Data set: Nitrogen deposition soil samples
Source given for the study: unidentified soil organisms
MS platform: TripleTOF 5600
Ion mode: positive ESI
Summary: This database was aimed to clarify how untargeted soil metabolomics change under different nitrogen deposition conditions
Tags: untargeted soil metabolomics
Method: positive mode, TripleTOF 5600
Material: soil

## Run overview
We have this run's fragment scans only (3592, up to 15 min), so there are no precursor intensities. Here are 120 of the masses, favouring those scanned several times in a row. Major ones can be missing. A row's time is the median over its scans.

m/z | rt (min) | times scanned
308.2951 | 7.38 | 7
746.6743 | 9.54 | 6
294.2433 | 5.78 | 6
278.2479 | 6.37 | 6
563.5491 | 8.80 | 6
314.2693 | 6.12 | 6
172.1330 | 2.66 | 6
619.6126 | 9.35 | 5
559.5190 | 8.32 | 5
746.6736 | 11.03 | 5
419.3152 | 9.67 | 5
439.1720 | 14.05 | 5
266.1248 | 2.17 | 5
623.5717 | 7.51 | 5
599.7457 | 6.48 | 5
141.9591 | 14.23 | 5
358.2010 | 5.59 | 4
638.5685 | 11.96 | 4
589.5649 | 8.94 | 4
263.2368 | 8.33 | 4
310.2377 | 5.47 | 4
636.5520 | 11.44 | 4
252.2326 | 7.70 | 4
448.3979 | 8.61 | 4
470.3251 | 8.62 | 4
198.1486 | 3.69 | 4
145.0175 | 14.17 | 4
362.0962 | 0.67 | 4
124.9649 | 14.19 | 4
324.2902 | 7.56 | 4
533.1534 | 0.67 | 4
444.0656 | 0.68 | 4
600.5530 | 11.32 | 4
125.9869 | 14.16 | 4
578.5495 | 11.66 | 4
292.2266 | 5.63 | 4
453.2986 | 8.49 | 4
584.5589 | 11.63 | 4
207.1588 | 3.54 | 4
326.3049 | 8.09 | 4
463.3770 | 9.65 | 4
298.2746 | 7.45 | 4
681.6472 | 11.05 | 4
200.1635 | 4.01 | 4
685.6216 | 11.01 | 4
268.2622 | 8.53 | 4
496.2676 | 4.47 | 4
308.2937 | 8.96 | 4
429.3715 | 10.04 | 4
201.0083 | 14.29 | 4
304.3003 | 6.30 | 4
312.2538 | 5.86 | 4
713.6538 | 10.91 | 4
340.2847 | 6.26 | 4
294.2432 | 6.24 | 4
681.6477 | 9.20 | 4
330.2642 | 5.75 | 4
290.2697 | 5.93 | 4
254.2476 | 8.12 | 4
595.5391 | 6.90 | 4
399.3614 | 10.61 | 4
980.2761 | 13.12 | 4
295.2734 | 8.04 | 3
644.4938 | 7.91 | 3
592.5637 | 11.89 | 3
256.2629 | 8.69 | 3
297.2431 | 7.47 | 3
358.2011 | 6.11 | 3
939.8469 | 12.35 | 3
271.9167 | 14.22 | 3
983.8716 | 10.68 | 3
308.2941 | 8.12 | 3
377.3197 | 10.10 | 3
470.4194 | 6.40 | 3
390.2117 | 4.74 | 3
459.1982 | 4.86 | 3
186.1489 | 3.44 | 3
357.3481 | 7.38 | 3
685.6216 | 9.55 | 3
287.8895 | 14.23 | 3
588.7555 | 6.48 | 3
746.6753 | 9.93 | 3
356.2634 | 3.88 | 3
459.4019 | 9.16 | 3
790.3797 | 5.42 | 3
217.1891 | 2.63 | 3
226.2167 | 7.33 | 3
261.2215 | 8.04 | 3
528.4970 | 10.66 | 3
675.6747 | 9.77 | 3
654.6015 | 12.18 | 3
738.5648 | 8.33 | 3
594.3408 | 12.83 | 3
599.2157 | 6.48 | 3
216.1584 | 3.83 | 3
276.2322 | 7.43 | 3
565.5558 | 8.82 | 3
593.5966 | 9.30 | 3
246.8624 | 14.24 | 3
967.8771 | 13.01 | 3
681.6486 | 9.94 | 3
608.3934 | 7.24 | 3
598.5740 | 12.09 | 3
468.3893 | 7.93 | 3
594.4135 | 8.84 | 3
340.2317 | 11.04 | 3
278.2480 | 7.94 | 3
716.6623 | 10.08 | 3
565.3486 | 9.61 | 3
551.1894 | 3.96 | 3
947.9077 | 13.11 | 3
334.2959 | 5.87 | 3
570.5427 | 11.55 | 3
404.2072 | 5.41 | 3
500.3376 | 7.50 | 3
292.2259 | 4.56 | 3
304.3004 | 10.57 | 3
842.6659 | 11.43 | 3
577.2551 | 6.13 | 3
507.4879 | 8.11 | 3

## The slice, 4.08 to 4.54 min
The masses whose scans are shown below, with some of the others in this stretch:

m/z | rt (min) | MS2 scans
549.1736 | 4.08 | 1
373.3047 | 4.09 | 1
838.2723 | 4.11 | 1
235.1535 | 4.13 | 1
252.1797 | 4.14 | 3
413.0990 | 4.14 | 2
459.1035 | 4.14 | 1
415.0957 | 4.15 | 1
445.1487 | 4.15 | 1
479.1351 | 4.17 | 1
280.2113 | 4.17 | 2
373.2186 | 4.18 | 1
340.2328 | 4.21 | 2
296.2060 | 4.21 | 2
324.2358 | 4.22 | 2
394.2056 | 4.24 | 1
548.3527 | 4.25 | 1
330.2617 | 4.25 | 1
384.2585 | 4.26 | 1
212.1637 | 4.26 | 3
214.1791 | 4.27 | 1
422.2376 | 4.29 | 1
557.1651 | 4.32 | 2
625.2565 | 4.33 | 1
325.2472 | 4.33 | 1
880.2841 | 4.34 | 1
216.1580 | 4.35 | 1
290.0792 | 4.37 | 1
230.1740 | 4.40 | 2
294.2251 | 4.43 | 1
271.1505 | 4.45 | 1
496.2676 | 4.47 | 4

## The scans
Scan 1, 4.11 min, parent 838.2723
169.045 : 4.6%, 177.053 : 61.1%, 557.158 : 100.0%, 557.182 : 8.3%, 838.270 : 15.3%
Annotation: Ion C38H48NO20+, likely [M+NH4]+ of C38H44O20; structure open. Estimated probability 0.72.
Possible structures for C38H44O20 [M+NH4]+ (probability): COc1cc(C=CC(=O)OCC2OC(COC(C)=O)(OC3OC(COC(C)=O)C(O)C(O)C3OC(C)=O)C(OC(=O)C=Cc3ccc(O)c(OC)c3)C2O)ccc1O (0.28) | something else (0.72)

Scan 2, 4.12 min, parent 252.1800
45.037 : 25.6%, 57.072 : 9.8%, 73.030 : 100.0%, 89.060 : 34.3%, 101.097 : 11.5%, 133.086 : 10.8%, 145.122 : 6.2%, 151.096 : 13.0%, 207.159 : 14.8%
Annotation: [M+NH4]+ of C11H22O5; a weak lead is 2-[2-(2-butoxyethoxy)ethoxy]ethyl formate, CCCCOCCOCCOCCOC=O or something close to it. Estimated probability 0.52.
Possible structures for C11H22O5 [M+NH4]+ (probability): 2-[2-(2-butoxyethoxy)ethoxy]ethyl formate, CCCCOCCOCCOCCOC=O (0.42) | something else (0.58)

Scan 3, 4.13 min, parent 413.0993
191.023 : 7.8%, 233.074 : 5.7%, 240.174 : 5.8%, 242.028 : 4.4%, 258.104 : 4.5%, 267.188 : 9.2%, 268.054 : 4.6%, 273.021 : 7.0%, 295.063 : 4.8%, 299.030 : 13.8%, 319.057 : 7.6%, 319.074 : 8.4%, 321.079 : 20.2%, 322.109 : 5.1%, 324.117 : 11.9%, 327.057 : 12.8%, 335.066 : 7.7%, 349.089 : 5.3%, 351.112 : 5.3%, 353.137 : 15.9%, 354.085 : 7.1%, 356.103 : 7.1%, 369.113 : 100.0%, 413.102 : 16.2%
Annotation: Ranked ion formulas (unconfirmed): C17H21N2O8S+, score 0.12.

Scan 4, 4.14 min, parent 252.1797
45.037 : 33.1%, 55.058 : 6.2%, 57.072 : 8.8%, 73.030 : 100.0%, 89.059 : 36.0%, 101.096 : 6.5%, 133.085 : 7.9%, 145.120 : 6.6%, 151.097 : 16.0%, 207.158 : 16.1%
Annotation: [M+NH4]+ of C11H22O5; a weak lead is 2-[2-(2-butoxyethoxy)ethoxy]ethyl formate, CCCCOCCOCCOCCOC=O or something close to it. Estimated probability 0.52. Likely class: Carboxylic acids and derivatives.
Possible structures for C11H22O5 [M+NH4]+ (probability): 2-[2-(2-butoxyethoxy)ethoxy]ethyl formate, CCCCOCCOCCOCCOC=O (0.42) | something else (0.58)

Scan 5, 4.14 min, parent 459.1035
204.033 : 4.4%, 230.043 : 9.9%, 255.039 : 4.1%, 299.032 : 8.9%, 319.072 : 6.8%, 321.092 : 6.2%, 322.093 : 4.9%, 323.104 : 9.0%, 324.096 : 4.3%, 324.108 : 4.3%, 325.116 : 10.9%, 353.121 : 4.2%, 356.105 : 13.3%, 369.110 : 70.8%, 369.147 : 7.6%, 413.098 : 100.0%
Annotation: Ranked ion formulas (unconfirmed): C22H23N2O5S2+, score 0.35. Neutral losses: CH2O2 to 413.098.

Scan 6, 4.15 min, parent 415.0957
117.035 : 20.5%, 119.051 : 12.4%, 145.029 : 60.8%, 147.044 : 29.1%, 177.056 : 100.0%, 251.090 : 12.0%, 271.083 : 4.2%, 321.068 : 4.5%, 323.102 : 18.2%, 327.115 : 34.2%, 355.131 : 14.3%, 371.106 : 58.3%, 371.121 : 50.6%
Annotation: Ranked ion formulas (unconfirmed): C20H19N2O6S+, score 0.25. Neutral losses: CO2 to 371.106.

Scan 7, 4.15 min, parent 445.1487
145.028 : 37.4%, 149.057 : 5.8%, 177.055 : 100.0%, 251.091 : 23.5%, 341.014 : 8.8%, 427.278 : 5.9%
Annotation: [M+H]+ of C23H24O9; best candidate, uncertain: Diferuloyl glycerol, COc1cc(C=CC(=O)OCC(O)COC(=O)C=Cc2ccc(O)c(OC)c2)ccc1O. Estimated probability 0.59.
Possible structures for C23H24O9 [M+H]+ (probability): Diferuloyl glycerol, COc1cc(C=CC(=O)OCC(O)COC(=O)C=Cc2ccc(O)c(OC)c2)ccc1O (0.59) | 1,2-diferuloyl-glycerol, COc1cc(C=CC(=O)OCC(CO)OC(=O)C=Cc2ccc(O)c(OC)c2)ccc1O (0.26) | something else (0.15)

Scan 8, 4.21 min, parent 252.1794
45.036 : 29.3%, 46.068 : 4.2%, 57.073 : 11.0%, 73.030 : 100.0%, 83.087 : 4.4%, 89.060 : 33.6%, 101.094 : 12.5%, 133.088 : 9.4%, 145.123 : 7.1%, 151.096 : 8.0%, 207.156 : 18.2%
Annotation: [M+NH4]+ of C11H22O5; a weak lead is 2-[2-(2-butoxyethoxy)ethoxy]ethyl formate, CCCCOCCOCCOCCOC=O or something close to it. Estimated probability 0.52.
Possible structures for C11H22O5 [M+NH4]+ (probability): 2-[2-(2-butoxyethoxy)ethoxy]ethyl formate, CCCCOCCOCCOCCOC=O (0.42) | something else (0.58)

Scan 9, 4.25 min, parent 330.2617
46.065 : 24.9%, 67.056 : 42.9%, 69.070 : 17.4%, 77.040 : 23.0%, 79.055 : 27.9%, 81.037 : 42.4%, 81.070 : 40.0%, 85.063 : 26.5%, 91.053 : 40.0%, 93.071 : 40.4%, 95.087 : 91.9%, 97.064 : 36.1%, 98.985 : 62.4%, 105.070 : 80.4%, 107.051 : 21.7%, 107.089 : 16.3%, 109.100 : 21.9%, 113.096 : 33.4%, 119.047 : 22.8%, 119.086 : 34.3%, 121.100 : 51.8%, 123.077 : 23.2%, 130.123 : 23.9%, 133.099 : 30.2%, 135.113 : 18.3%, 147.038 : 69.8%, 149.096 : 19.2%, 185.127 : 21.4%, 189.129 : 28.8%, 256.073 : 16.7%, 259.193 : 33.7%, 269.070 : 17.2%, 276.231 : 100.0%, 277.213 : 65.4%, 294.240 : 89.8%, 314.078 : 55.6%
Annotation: Tentative composition C18H36NO4+. Estimated probability 0.69.

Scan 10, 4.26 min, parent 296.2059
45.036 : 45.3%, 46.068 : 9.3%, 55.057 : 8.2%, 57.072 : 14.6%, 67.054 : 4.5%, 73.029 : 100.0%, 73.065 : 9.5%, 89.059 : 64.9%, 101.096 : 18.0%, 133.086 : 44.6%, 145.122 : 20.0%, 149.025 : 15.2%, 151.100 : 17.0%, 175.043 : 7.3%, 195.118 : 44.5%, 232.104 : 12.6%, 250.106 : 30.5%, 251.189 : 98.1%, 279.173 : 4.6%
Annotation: Small ions: 89.059 C4H9O2+, 73.029 C3H5O2+. Often a marker: 89.059 (polyethylene glycol unit); isomers are possible.

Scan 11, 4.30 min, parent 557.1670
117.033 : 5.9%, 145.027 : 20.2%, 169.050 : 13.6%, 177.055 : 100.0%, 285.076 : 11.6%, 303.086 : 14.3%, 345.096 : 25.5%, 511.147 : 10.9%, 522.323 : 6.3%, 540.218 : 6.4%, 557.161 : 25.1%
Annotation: The ion is C28H29O12+. Estimated probability 0.91.

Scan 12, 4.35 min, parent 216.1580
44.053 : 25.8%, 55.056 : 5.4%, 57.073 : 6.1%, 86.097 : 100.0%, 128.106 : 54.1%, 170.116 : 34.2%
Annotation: C11H21NO3, seen as [M+H]+; assigned to Ethyl 3-(N-butylacetamido)propionate, CCCCN(CCC(=O)OCC)C(C)=O. Estimated probability 0.93.
Possible structures for C11H21NO3 [M+H]+ (probability): Ethyl 3-(N-butylacetamido)propionate, CCCCN(CCC(=O)OCC)C(C)=O (0.93) | something else (0.07)

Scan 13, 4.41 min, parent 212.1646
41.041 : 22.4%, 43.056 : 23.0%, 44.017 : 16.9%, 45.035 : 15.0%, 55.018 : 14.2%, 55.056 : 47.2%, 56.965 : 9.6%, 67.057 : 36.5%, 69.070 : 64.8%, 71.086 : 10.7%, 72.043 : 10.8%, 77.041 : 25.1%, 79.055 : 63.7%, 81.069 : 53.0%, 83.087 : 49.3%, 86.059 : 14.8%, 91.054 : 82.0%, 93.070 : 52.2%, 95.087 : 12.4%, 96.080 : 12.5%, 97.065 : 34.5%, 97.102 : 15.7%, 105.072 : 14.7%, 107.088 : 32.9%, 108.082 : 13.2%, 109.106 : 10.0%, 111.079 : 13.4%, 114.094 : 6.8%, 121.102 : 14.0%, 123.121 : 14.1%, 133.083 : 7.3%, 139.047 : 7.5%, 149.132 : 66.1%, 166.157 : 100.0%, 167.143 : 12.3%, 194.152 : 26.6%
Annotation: The ion is C12H22NO2+. Estimated probability 1.00.

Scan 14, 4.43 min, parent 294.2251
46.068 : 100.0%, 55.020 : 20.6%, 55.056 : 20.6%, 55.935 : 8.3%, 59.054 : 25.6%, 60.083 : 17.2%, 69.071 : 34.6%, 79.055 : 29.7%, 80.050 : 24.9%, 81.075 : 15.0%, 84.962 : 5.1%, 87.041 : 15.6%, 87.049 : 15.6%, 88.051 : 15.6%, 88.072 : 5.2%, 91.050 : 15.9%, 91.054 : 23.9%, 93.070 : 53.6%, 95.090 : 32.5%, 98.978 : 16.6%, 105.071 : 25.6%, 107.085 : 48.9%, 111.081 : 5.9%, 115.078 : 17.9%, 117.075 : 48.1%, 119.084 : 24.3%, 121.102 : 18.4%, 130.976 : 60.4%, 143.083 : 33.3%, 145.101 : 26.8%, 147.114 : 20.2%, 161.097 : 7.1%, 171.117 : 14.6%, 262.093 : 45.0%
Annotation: Small ions: 93.070 C7H9+, 80.050 C5H6N+, 79.055 C6H7+, 69.071 C5H9+, 55.056 C4H7+.

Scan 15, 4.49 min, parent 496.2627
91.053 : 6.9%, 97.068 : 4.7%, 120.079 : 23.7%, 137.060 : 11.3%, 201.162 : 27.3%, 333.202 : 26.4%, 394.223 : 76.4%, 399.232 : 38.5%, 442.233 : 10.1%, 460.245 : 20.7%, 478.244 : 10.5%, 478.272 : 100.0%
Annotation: Neutral losses: 2 H2O to 460.245, 3 H2O to 442.233.

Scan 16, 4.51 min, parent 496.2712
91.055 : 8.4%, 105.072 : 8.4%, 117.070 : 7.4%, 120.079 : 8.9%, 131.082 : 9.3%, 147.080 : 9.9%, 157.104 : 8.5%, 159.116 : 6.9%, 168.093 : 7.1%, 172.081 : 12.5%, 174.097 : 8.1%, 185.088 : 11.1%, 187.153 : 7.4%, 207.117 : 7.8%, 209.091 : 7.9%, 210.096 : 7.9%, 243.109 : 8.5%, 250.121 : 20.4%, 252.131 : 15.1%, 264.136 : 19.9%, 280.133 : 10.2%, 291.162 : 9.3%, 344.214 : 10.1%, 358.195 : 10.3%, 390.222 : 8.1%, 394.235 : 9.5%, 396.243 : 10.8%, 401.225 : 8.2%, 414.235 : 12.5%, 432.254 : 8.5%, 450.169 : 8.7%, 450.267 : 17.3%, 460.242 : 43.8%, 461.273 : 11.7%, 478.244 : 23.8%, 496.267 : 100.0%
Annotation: Neutral losses: CH2O2 to 450.267, CH2O2 + H2O to 432.254. Small ions: 117.070 C9H9+, 91.055 C7H7+. Often a marker: 91.055 (benzyl or tropylium); isomers are possible.

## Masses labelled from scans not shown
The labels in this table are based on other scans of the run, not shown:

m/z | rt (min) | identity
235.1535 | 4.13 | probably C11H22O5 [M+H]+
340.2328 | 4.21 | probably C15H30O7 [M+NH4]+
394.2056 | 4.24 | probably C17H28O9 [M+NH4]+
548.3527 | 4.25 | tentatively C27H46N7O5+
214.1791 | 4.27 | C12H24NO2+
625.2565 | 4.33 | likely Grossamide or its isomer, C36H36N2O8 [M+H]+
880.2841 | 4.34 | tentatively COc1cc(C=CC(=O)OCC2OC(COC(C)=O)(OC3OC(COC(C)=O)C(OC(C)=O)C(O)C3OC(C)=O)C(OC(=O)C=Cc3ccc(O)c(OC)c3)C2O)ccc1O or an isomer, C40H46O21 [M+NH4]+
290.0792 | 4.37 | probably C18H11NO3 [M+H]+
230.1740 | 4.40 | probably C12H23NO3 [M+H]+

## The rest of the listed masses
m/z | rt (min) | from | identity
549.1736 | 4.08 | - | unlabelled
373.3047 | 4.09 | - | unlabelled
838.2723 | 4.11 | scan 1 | probably C38H44O20 [M+NH4]+
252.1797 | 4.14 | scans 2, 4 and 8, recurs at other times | tentatively 2-[2-(2-butoxyethoxy)ethoxy]ethyl formate or an isomer, C11H22O5 [M+NH4]+, usually a lab contaminant (perhaps background, or a peak's tail)
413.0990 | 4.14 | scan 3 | unlabelled
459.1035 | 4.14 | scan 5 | unlabelled
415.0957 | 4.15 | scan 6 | unlabelled
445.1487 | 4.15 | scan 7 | tentatively Diferuloyl glycerol, C23H24O9 [M+H]+
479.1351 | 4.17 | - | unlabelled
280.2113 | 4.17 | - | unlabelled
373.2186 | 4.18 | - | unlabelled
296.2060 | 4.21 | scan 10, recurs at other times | unlabelled (perhaps background, or a peak's tail)
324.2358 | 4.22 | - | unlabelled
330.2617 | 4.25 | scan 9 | tentatively C18H36NO4+
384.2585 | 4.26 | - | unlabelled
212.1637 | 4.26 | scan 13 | C12H22NO2+
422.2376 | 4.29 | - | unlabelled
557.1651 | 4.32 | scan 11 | C28H29O12+
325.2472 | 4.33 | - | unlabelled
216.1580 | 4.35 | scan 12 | Ethyl 3-(N-butylacetamido)propionate, C11H21NO3 [M+H]+
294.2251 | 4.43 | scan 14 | unlabelled
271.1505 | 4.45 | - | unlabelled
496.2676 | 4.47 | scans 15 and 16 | unlabelled